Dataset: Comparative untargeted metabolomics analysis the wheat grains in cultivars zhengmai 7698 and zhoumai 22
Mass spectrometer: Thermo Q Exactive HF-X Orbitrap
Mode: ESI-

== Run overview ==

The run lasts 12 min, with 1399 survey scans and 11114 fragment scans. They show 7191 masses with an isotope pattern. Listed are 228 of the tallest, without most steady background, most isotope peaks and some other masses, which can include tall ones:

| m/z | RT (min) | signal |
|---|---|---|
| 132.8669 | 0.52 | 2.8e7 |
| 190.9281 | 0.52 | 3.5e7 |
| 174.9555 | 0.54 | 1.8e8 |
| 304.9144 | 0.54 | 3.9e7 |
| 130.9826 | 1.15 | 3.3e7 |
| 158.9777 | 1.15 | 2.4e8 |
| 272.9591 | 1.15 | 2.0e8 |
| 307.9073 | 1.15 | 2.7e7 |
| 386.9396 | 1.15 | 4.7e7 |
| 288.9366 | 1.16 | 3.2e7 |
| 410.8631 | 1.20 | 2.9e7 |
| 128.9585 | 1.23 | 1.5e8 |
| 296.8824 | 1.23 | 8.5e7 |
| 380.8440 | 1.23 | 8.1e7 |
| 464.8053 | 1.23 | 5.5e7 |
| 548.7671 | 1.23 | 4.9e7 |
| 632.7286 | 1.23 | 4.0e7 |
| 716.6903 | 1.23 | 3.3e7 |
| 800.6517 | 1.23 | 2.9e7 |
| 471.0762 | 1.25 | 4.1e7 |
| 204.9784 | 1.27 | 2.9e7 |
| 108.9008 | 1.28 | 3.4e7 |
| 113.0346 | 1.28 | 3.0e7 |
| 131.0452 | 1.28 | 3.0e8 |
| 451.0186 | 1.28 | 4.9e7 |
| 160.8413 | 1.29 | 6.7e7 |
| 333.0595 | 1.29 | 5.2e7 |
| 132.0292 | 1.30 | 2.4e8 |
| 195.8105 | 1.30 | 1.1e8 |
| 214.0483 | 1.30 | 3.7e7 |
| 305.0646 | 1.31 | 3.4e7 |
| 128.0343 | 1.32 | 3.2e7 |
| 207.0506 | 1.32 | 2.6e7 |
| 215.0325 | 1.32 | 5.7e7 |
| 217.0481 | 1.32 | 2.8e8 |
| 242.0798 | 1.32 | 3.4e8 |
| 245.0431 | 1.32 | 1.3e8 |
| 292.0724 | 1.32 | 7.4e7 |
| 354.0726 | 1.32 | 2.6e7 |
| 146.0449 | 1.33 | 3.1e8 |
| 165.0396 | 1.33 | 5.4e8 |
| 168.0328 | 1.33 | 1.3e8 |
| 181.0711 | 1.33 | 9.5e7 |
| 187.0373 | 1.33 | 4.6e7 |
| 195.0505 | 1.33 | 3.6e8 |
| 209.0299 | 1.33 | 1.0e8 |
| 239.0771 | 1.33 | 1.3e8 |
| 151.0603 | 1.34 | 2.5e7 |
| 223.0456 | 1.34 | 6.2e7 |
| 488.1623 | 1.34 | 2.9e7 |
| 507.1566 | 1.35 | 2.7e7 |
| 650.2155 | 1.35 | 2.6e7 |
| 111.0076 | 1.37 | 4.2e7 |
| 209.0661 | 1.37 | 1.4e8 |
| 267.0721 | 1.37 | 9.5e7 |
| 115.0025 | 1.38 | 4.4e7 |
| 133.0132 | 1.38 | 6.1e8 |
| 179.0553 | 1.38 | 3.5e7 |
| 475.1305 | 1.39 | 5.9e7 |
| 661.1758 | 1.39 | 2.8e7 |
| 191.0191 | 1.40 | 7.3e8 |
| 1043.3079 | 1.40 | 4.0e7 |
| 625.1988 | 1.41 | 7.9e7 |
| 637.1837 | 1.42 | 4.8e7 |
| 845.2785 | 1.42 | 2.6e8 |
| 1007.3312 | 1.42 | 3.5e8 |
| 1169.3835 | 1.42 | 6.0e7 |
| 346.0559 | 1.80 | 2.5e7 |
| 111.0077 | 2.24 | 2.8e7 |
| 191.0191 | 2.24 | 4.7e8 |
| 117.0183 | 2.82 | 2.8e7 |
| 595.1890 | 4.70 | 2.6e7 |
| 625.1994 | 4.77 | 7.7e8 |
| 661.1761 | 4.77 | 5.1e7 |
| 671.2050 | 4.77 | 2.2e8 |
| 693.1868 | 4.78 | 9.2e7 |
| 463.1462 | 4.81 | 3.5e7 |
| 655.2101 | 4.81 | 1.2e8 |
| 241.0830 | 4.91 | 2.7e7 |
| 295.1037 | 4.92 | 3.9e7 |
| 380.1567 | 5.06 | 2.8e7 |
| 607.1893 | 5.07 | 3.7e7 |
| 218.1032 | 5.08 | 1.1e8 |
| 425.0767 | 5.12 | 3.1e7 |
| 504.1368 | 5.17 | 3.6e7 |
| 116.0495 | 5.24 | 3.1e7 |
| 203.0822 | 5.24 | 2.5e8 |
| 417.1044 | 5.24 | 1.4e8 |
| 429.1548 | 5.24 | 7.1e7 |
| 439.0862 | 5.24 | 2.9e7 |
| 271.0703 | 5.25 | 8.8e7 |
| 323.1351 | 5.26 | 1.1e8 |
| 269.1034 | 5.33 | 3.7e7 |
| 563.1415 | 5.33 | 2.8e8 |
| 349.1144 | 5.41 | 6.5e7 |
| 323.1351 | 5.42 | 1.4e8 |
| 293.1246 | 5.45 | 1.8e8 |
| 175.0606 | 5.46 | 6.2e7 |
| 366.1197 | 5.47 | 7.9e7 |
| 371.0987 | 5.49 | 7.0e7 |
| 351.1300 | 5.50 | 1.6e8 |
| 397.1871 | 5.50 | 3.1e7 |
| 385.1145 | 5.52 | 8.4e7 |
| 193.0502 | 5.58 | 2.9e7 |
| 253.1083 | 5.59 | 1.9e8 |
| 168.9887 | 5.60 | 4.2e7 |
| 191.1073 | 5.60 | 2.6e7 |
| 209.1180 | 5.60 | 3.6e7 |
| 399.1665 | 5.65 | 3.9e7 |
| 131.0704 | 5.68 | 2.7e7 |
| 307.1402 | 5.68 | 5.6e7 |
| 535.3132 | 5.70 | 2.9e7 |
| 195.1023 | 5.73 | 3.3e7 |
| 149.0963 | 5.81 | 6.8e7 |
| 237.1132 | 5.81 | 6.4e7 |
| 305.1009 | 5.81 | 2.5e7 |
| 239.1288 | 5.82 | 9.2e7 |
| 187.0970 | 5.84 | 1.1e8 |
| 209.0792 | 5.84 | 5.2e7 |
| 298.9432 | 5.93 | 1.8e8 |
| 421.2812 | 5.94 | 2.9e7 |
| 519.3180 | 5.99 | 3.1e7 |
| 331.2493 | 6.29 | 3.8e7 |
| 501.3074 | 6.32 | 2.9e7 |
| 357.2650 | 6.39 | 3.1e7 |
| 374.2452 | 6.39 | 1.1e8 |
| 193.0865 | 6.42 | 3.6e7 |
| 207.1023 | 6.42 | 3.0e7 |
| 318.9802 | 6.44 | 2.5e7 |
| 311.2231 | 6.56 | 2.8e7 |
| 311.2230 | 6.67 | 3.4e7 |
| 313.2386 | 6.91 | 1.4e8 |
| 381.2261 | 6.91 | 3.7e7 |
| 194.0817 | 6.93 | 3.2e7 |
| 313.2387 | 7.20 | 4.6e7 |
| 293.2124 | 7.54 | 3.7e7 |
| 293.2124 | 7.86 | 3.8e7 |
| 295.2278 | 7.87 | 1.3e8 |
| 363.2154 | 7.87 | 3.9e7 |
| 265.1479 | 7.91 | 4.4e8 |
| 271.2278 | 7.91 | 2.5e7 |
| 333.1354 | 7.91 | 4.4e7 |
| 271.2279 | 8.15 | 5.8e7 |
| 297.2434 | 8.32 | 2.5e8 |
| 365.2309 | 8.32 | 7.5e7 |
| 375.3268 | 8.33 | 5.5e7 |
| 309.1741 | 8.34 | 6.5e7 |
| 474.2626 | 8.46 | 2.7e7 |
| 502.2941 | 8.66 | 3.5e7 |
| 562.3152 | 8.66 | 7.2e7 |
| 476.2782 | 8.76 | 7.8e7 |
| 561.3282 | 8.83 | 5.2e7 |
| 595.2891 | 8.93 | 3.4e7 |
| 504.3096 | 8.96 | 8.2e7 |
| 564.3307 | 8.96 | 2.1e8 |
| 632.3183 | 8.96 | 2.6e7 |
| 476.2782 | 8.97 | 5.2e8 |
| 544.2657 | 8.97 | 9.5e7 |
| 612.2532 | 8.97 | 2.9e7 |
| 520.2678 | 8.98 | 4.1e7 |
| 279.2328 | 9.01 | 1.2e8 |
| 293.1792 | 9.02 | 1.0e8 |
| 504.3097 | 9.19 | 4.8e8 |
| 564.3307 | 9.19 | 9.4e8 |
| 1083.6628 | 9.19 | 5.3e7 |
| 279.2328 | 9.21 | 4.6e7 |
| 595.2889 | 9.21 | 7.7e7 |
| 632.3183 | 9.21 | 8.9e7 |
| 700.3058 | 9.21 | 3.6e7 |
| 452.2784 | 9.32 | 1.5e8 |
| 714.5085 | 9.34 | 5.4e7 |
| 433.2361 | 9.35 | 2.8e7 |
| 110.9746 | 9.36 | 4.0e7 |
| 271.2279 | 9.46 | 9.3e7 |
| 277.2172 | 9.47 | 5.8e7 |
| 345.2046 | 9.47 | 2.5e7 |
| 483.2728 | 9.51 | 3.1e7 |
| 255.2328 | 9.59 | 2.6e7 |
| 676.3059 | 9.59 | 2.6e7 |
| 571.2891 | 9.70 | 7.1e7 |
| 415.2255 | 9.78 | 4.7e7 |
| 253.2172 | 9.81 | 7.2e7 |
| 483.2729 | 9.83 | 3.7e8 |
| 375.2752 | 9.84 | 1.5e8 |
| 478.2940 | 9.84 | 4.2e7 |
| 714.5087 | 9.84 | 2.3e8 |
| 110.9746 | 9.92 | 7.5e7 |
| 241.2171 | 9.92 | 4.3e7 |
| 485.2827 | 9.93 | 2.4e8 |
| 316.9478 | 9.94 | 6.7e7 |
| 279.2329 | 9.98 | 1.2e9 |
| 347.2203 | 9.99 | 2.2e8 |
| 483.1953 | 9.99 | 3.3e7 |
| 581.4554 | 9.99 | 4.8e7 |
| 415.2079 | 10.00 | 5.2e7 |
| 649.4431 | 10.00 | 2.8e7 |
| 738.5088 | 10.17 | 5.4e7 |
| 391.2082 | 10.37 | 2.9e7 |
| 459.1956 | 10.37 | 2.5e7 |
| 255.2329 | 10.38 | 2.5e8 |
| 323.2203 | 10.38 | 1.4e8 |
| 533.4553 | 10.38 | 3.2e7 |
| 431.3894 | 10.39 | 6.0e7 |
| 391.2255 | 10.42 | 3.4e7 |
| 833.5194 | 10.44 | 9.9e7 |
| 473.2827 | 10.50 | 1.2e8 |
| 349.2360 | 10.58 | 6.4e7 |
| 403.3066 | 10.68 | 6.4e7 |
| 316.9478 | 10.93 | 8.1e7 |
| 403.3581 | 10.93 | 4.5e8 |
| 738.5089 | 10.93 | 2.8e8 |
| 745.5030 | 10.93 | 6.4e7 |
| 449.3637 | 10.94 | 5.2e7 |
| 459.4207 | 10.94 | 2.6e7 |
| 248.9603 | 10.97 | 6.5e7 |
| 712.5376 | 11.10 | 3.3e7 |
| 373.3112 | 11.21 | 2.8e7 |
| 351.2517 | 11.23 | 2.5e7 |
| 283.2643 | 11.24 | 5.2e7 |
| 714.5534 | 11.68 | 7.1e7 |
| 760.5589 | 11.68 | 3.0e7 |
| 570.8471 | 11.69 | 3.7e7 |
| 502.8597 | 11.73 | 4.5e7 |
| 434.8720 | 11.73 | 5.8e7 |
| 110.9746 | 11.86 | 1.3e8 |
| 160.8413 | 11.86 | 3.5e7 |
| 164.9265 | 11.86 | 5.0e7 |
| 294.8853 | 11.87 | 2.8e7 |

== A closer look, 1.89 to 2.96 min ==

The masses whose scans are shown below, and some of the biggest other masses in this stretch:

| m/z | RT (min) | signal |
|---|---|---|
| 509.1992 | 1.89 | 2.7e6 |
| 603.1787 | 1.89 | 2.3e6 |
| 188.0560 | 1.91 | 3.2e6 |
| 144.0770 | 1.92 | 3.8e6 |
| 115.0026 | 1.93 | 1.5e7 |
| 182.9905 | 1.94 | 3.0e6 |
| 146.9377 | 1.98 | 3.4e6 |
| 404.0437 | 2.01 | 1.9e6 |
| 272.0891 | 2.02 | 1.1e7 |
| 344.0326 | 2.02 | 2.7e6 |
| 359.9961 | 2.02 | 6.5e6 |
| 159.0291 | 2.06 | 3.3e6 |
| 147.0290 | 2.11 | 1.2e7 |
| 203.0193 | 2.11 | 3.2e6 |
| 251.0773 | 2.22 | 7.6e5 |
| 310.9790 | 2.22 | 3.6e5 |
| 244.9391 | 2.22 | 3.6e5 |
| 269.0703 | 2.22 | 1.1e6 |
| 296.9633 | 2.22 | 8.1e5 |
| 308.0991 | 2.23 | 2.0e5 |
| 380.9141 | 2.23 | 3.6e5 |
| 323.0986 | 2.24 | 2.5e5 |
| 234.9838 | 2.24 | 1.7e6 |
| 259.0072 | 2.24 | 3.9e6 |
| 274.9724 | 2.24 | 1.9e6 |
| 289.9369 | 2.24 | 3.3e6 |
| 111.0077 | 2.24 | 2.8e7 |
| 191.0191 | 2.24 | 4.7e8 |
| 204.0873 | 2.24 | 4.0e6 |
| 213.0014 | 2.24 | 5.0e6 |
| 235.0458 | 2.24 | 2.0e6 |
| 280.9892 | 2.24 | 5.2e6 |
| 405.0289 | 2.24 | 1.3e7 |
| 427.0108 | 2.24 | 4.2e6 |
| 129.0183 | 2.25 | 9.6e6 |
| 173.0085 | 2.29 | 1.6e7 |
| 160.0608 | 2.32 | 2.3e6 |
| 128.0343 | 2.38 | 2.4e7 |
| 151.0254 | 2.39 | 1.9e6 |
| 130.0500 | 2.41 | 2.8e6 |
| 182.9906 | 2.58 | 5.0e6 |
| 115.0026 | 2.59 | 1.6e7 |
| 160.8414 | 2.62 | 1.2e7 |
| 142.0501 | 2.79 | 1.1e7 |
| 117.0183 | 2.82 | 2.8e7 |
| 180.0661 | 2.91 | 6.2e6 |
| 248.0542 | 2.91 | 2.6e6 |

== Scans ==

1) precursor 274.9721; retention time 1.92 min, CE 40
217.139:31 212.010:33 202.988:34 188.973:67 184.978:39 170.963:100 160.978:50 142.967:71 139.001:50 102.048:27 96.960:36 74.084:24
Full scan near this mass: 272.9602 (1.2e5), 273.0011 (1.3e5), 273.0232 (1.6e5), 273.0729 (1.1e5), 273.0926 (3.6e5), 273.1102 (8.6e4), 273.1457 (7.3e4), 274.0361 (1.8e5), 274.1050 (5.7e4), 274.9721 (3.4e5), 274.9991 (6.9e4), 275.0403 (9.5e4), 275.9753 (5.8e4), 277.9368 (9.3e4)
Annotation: Reads as inorganic or metal-containing ion.

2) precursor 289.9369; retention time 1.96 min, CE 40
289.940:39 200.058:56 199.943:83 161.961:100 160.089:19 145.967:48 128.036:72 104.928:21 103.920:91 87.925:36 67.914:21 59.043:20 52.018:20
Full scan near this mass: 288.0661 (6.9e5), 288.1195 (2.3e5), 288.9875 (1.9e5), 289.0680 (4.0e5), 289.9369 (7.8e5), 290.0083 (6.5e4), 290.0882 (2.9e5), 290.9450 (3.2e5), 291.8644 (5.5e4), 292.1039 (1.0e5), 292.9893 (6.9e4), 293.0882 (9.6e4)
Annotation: Reads as inorganic or metal-containing ion.

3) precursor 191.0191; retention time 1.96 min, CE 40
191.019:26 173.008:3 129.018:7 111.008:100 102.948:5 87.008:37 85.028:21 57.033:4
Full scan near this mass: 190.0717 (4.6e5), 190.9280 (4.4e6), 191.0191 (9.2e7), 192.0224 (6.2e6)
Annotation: Citric acid, C6H8O7, [M-H]-, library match (level 2). SMILES O=C(O)CC(O)(CC(=O)O)C(=O)O.
Annotated peaks:
191.019 C6H7O7- precursor
173.008 C6H5O6- (loss of H2O)
129.018 C5H5O4- (loss of CH2O3)
111.008 C5H3O3- (loss of CH4O4)
87.008 C3H3O3-
85.028 C4H5O2-
57.033 C3H5O-

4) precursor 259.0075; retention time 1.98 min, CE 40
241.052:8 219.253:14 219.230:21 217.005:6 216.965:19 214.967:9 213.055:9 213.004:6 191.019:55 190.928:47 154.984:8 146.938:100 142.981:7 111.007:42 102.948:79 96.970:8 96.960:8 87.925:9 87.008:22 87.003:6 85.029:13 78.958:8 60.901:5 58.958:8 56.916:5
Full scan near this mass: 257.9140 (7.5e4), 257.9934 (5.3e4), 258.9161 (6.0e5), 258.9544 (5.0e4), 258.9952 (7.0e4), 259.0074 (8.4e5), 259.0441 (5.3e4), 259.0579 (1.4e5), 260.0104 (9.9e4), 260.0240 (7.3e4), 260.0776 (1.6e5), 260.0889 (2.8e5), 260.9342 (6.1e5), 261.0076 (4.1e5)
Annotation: Elutes with scan 3, and the two masses fit one molecule, C6H8O7, as [M-H]- there and [M-H+HCOONa]- here. That would make the ion C7H8NaO9-.

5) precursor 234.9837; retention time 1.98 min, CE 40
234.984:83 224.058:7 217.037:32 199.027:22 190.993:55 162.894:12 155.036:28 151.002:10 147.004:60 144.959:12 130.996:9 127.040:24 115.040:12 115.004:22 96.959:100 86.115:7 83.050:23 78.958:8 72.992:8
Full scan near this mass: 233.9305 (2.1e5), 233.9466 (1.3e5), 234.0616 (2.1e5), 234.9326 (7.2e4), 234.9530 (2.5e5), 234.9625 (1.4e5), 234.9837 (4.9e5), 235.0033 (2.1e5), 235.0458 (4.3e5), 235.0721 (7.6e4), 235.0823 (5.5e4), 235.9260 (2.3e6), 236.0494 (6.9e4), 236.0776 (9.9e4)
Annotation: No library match. No confident formula. Precursor loses CO2 to 190.993. The spectrum may be mixed.

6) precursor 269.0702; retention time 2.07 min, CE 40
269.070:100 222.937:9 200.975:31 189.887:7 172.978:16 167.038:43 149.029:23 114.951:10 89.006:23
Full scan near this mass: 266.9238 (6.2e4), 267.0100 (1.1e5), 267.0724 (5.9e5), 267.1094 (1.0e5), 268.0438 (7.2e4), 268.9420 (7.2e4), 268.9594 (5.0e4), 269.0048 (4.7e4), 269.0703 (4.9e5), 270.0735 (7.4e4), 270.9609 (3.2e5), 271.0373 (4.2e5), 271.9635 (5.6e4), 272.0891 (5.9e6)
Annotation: Tentative composition C9H15O9-. The selected precursor is its M+2 isotope peak.

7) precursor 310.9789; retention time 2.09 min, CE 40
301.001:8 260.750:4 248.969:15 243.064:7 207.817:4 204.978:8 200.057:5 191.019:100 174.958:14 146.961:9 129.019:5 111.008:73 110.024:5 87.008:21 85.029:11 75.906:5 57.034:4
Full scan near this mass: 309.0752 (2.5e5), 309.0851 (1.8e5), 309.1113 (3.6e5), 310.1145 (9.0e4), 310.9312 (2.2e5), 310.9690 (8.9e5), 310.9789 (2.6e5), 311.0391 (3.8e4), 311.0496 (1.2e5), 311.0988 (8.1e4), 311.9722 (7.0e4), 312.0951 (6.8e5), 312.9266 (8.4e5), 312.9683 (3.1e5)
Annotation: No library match. Ranked ion formulas (unconfirmed): C10H8BrN4O3-, score 0.09. The spectrum may be mixed.

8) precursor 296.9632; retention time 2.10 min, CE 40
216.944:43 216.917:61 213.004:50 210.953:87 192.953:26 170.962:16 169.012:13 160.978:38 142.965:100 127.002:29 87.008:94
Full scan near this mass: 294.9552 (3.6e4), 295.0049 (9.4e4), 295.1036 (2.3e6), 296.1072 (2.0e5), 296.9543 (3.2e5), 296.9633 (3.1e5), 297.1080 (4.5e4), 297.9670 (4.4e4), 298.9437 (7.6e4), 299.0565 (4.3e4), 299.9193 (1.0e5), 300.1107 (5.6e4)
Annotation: Reads as inorganic or metal-containing ion. The spectrum may be mixed.

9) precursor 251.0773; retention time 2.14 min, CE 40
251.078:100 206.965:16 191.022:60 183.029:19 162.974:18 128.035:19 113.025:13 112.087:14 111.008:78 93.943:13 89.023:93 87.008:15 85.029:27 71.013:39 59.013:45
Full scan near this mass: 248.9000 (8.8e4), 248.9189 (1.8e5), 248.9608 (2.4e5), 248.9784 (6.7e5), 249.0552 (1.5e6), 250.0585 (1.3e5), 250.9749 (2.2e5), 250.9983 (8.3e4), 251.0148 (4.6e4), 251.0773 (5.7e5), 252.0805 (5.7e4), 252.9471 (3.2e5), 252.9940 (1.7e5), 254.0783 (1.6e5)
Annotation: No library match. No confident formula. Precursor loses C6H10O5 to 89.023, C6H12O6 to 71.013.

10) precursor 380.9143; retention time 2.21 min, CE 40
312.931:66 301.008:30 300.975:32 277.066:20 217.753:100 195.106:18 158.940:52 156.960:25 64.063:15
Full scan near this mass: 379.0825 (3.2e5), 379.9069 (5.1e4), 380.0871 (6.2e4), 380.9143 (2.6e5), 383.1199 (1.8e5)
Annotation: Reads as inorganic or metal-containing ion.

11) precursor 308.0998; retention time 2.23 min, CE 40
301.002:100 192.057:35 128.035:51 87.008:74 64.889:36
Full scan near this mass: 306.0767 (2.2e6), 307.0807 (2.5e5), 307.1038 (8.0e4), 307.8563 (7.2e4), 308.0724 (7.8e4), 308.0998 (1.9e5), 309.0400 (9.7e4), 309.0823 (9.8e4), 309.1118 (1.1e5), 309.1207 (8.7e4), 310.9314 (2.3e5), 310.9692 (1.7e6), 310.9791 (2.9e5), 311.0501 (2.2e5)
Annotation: Tentative composition C12H14N5O5-. Much of the strong signal is not assigned to this ion.

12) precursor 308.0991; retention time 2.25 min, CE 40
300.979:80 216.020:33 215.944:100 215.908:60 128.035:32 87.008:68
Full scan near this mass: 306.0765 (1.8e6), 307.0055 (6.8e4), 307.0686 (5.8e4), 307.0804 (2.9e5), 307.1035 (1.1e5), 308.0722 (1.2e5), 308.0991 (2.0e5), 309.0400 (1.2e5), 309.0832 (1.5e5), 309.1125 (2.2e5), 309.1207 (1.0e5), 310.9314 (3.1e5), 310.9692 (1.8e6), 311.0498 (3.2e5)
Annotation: Tentative composition C11H18NO9-. A better scan would help confirm this. Much of the strong signal is not assigned to this ion.

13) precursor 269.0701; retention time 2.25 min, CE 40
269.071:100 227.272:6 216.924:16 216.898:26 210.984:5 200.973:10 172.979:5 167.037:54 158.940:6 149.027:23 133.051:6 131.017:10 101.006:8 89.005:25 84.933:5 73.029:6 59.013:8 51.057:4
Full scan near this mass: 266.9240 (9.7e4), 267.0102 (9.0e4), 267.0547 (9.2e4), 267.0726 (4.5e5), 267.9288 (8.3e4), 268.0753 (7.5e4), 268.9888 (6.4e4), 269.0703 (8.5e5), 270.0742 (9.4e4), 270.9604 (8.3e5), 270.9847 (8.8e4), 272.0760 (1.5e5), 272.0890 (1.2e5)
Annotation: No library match. No confident formula. Precursor loses C6H12O6 to 89.005.

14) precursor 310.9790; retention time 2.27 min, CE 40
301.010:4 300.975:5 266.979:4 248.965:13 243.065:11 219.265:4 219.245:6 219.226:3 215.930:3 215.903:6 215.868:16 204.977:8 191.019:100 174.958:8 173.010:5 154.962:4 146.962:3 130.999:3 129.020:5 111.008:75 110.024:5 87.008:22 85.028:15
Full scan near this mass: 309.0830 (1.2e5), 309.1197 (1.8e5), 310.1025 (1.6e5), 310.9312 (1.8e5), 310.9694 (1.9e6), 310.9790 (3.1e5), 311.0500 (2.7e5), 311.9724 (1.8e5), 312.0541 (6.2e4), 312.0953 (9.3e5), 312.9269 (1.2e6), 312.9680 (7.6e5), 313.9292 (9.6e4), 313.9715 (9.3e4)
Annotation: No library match. No confident formula. The spectrum may be mixed.

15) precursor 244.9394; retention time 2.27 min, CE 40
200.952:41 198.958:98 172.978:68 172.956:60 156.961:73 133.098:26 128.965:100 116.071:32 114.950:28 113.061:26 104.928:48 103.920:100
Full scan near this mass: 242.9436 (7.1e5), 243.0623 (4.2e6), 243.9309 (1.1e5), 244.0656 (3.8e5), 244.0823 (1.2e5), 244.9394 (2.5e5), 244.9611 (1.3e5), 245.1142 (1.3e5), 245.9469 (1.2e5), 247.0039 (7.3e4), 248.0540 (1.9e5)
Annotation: Reads as inorganic or metal-containing ion. The spectrum may be mixed.

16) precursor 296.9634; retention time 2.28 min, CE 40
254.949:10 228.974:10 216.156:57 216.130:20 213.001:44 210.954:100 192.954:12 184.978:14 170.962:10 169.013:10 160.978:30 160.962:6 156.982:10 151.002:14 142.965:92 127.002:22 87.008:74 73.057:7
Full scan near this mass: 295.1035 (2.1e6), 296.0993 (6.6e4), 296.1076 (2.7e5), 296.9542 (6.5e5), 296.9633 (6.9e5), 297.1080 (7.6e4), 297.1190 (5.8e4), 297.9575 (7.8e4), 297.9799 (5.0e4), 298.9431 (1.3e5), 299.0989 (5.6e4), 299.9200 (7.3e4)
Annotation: Reads as inorganic or metal-containing ion. The spectrum may be mixed.

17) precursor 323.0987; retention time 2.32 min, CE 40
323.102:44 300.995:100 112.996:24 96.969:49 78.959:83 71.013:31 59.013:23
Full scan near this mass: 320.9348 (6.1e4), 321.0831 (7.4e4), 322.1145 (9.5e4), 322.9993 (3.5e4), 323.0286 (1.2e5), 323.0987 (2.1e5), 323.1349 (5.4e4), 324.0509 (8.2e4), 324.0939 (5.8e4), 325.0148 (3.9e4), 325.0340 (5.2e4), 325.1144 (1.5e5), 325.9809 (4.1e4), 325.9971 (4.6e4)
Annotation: Tentative composition C12H19O10-. A better scan would help confirm this. Much of the strong signal is not assigned to this ion.

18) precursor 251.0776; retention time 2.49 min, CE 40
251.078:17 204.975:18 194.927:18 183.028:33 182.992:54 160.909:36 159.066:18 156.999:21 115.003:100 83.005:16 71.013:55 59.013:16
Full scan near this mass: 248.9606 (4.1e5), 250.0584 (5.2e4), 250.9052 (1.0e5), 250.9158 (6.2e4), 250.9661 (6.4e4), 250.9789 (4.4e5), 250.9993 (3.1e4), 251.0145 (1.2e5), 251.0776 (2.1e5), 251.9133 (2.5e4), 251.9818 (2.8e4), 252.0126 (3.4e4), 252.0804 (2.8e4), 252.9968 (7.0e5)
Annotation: Tentative composition C9H15O8-. This ion alone may not settle the call. The spectrum may be mixed.
Annotated peaks:
251.078 C9H15O8- precursor
183.028 C8H7O5-
115.003 C4H3O4-
71.013 C3H3O2-
59.013 C2H3O2-

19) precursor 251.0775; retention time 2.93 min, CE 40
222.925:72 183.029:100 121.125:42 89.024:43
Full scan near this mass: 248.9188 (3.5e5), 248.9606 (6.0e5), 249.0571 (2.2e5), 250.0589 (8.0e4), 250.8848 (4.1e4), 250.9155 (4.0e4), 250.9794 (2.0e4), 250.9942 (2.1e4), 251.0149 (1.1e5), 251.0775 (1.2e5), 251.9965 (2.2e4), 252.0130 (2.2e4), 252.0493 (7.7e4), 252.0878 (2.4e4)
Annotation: Tentative composition C9H15O8-. The spectrum may be mixed.
Annotated peaks:
183.029 C8H7O5-
89.024 C3H5O3-

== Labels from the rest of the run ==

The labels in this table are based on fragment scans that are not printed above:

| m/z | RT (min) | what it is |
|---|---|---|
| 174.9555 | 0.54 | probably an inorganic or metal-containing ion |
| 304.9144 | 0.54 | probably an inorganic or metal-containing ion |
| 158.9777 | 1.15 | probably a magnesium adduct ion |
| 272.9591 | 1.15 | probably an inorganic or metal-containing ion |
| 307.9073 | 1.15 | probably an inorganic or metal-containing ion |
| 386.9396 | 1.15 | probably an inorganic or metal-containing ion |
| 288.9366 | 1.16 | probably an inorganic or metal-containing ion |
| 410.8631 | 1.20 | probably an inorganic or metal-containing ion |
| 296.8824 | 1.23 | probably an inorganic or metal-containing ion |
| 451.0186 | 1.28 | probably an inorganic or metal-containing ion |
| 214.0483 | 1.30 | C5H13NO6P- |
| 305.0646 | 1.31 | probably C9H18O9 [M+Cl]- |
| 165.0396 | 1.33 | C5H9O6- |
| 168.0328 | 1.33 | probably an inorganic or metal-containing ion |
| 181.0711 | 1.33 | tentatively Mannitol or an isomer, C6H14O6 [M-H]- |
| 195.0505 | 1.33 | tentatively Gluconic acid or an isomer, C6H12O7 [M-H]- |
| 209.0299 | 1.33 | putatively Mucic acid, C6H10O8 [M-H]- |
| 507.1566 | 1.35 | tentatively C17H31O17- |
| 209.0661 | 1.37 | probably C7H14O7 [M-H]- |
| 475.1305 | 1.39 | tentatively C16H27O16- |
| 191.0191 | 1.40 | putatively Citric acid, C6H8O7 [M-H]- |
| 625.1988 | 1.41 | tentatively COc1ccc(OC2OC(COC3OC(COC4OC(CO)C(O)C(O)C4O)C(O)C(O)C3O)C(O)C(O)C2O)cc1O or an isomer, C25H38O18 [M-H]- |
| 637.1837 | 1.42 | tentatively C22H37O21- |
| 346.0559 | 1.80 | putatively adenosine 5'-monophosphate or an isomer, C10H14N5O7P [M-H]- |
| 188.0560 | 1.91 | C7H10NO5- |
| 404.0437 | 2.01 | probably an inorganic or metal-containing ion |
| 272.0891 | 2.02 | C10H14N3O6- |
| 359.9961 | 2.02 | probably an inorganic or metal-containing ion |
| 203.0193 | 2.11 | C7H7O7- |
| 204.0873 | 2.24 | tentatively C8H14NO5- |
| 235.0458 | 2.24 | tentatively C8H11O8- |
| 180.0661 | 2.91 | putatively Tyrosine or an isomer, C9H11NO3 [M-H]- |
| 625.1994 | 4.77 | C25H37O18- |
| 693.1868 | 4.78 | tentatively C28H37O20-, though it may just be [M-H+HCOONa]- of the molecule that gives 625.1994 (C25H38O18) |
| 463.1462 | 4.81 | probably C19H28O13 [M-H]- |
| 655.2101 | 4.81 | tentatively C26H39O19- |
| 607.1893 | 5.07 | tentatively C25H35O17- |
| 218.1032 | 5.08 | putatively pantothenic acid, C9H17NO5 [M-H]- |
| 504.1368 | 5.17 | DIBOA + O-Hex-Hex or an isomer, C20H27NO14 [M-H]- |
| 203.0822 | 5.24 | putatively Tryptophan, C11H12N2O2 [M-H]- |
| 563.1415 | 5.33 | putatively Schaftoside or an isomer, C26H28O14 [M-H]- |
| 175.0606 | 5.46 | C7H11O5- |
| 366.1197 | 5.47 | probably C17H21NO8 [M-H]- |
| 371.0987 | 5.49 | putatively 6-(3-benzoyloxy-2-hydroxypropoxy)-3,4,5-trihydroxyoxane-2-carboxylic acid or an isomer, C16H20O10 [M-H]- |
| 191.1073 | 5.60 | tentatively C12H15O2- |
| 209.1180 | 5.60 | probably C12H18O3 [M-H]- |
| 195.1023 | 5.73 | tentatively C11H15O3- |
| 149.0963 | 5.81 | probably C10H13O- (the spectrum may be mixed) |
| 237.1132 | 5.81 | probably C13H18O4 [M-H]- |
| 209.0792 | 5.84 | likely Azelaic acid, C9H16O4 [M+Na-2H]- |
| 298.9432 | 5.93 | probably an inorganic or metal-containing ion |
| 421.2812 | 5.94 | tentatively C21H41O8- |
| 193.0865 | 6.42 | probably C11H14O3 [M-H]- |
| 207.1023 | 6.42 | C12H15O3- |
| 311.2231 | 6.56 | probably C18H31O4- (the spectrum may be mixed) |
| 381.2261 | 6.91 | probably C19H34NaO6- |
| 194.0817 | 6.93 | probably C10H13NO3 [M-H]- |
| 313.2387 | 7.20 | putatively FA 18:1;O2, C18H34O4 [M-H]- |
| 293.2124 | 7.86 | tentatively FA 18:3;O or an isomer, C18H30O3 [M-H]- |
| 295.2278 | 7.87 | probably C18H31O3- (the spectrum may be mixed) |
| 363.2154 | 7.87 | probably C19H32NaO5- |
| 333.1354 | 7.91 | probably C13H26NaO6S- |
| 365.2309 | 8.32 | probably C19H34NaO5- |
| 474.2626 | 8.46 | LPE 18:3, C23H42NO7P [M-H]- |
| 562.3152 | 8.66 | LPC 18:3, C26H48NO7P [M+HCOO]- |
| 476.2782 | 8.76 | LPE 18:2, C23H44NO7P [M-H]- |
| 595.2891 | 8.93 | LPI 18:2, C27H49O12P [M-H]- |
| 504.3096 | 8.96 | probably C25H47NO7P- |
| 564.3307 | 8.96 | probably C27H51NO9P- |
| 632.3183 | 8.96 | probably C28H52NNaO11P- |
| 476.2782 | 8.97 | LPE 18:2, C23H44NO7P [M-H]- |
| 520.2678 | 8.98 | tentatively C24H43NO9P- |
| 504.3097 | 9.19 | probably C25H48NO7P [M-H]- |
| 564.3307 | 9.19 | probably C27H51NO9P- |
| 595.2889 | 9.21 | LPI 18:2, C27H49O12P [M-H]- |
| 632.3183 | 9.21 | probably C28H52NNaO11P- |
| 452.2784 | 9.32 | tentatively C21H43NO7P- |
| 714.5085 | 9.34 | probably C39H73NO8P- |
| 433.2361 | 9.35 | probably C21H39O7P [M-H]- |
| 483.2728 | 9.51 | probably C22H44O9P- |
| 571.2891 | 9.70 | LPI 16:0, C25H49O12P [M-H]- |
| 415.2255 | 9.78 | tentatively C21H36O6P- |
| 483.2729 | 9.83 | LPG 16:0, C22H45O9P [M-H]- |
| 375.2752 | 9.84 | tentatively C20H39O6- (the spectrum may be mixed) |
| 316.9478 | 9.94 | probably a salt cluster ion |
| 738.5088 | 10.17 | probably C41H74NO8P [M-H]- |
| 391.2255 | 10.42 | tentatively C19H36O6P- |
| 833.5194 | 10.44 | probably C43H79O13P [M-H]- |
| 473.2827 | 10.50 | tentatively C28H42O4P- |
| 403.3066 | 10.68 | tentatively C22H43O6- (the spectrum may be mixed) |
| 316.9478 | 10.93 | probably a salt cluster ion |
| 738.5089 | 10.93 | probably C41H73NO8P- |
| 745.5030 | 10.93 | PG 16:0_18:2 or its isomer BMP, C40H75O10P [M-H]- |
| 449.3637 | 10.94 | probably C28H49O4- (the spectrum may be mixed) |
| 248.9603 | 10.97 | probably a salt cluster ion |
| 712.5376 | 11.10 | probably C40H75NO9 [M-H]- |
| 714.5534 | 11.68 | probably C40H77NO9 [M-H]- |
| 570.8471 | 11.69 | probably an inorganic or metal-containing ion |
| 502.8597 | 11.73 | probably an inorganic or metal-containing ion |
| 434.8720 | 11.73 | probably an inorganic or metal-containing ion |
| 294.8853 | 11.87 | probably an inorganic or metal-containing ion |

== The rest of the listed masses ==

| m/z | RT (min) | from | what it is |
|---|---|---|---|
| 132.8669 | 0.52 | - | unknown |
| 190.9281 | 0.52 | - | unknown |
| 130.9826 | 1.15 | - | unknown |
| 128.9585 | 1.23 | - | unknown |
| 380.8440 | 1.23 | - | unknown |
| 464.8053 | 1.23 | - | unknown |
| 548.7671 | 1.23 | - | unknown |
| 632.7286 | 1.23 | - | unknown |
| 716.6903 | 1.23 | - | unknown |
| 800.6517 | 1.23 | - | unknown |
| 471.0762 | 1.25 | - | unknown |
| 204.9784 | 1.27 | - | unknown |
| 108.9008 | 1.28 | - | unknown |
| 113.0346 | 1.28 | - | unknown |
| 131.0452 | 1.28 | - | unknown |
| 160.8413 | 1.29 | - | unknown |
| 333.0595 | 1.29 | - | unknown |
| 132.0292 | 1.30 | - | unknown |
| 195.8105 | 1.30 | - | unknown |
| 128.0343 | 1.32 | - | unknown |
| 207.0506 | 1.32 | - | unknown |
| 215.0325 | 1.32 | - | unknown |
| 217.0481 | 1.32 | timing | probably [M+Cl]- of the molecule that gives 181.0711 (tentatively Mannitol or an isomer) |
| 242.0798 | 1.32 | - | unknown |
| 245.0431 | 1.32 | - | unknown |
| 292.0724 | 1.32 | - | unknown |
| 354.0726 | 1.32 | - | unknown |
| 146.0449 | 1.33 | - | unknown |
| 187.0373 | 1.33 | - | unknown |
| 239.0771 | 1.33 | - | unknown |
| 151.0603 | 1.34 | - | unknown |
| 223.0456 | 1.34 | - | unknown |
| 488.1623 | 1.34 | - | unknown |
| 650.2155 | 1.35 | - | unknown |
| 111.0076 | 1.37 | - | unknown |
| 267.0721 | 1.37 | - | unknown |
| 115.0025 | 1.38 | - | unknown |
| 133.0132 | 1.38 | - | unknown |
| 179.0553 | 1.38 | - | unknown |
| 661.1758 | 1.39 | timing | probably [M+Cl]- of the molecule that gives 625.1988 (C25H38O18) |
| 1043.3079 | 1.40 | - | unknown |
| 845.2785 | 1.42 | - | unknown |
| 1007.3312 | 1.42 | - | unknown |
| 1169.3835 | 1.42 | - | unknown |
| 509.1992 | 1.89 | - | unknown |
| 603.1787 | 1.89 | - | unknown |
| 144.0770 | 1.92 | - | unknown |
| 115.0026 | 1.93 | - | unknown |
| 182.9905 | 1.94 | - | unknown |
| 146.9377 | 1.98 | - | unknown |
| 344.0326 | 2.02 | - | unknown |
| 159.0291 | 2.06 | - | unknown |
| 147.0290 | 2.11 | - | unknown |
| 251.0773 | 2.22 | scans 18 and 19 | tentatively C9H15O8- (the spectrum may be mixed) |
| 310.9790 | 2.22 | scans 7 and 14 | unknown |
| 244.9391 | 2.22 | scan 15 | probably an inorganic or metal-containing ion |
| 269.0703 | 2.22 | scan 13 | unknown |
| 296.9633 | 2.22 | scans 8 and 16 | probably an inorganic or metal-containing ion |
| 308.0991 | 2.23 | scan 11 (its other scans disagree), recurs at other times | tentatively C12H14N5O5- (the spectrum may be mixed) (perhaps background, or a peak's tail) |
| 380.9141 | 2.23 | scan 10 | probably an inorganic or metal-containing ion |
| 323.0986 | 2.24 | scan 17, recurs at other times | tentatively C12H19O10- (the spectrum may be mixed) (perhaps background, or a peak's tail) |
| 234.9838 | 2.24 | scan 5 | unknown |
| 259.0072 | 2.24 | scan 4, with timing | probably [M-H+HCOONa]- of the molecule that gives 191.0191 (putatively Citric acid) |
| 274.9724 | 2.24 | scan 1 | probably an inorganic or metal-containing ion |
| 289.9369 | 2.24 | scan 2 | probably an inorganic or metal-containing ion |
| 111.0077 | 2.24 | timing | probably an in-source fragment of the molecule that gives 191.0191 (putatively Citric acid) |
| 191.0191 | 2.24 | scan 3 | putatively Citric acid, C6H8O7 [M-H]- |
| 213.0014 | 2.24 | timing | probably [M+Na-2H]- of the molecule that gives 191.0191 (putatively Citric acid) |
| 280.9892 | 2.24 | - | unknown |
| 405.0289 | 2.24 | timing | probably [2M+Na-2H]- of the molecule that gives 191.0191 (putatively Citric acid) |
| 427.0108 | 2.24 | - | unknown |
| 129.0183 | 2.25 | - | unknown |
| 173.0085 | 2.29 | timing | probably [M-H-H2O]- of the molecule that gives 191.0191 (putatively Citric acid) |
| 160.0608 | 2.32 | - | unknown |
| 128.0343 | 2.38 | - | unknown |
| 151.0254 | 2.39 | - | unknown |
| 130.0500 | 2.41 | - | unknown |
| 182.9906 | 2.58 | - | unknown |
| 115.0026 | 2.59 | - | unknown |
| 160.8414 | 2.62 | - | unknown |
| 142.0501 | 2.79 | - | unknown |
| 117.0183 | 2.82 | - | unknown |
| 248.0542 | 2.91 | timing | probably [M-H+HCOONa]- of the molecule that gives 180.0661 (putatively Tyrosine or an isomer) |
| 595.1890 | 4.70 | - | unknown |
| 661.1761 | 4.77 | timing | probably [M+Cl]- of the molecule that gives 625.1994 (C25H38O18) |
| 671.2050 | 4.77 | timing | probably [M+HCOO]- of the molecule that gives 625.1994 (C25H38O18) |
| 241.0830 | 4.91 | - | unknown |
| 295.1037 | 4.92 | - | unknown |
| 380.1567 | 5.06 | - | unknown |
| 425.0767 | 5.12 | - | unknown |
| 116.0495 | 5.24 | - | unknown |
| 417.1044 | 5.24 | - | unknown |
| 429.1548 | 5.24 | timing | probably [2M+Na-2H]- of the molecule that gives 203.0822 (putatively Tryptophan) |
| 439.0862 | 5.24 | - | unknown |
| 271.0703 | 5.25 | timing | probably [M-H+HCOONa]- of the molecule that gives 203.0822 (putatively Tryptophan) |
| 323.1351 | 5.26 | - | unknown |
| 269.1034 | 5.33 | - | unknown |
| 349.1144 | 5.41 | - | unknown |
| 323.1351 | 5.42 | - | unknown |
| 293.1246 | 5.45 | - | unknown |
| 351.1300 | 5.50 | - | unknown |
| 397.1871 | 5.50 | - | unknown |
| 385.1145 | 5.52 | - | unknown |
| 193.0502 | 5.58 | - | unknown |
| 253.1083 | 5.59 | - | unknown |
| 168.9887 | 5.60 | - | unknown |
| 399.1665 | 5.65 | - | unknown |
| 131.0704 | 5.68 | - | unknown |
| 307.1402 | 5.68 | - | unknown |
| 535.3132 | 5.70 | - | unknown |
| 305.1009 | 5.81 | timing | probably [M-H+HCOONa]- of the molecule that gives 237.1132 (C13H18O4) |
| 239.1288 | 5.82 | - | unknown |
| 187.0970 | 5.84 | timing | probably [M-H]- of the molecule that gives 209.0792 (likely Azelaic acid) |
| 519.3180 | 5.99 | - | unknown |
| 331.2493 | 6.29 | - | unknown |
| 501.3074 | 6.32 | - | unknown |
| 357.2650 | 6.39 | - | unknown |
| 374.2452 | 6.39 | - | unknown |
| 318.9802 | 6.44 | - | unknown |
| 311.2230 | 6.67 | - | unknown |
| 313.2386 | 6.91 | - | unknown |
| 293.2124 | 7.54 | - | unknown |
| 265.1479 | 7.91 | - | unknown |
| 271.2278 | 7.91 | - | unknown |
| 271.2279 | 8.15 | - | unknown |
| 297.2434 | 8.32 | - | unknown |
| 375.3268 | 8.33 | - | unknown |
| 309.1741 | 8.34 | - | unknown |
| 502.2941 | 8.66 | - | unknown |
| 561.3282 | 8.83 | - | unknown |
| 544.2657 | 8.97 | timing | probably [M-H+HCOONa]- of the molecule that gives 476.2782 (LPE 18:2) |
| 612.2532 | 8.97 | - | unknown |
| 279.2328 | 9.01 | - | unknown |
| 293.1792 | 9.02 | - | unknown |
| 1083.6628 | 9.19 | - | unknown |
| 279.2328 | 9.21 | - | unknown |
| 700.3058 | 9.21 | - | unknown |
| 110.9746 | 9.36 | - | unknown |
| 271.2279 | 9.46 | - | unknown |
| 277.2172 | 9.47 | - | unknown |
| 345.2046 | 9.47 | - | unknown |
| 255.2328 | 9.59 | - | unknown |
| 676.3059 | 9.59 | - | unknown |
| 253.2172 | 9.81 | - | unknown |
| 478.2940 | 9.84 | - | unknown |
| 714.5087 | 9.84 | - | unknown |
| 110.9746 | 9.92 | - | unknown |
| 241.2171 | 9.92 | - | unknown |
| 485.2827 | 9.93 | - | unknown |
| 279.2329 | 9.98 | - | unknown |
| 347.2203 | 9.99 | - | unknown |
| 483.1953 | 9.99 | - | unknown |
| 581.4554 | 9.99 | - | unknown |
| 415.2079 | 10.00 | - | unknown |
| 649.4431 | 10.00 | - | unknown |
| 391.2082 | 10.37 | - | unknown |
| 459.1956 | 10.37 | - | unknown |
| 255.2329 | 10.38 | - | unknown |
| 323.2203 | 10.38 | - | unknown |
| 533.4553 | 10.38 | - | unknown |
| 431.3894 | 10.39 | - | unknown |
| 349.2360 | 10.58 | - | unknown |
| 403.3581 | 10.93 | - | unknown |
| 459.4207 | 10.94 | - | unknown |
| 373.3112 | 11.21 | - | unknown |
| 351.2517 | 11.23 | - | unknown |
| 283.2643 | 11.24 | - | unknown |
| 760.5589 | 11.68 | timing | probably [M+HCOO]- of the molecule that gives 714.5534 (C40H77NO9) |
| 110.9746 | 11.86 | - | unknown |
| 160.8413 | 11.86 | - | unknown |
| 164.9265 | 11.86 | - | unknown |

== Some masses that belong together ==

- At 1.33 min, 2 masses probably come from one molecule, tentatively Mannitol or an isomer (C6H14O6): 181.0711 [M-H]- and 217.0481 [M+Cl]-.
- At 1.41 min, 2 masses probably come from one molecule, tentatively COc1ccc(OC2OC(COC3OC(COC4OC(CO)C(O)C(O)C4O)C(O)C(O)C3O)C(O)C(O)C2O)cc1O or an isomer (C25H38O18): 625.1988 [M-H]- and 661.1758 [M+Cl]-.
- At 2.24 min, 6 masses probably come from one molecule, putatively Citric acid (C6H8O7): 191.0191 [M-H]-, 213.0014 [M+Na-2H]-, 259.0072 [M-H+HCOONa]-, 173.0085 [M-H-H2O]-, 405.0289 [2M+Na-2H]- and 111.0077 fragment.
- At 2.91 min, 2 masses probably come from one molecule, putatively Tyrosine or an isomer (C9H11NO3): 180.0661 [M-H]- and 248.0542 [M-H+HCOONa]-.
- At 4.77 min, 3 masses probably come from one molecule, C25H38O18: 625.1994 [M-H]-, 671.2050 [M+HCOO]- and 661.1761 [M+Cl]-.
- At 5.24 min, 3 masses probably come from one molecule, putatively Tryptophan (C11H12N2O2): 203.0822 [M-H]-, 271.0703 [M-H+HCOONa]- and 429.1548 [2M+Na-2H]-.
- At 5.81 min, 2 masses probably come from one molecule, C13H18O4: 237.1132 [M-H]- and 305.1009 [M-H+HCOONa]-.
- At 5.84 min, 2 masses probably come from one molecule, likely Azelaic acid (C9H16O4): 209.0792 [M+Na-2H]- and 187.0970 [M-H]-.
- At 8.97 min, 2 masses probably come from one molecule, LPE 18:2 (C23H44NO7P): 476.2782 [M-H]- and 544.2657 [M-H+HCOONa]-.
- At 11.68 min, 2 masses probably come from one molecule, C40H77NO9: 714.5534 [M-H]- and 760.5589 [M+HCOO]-.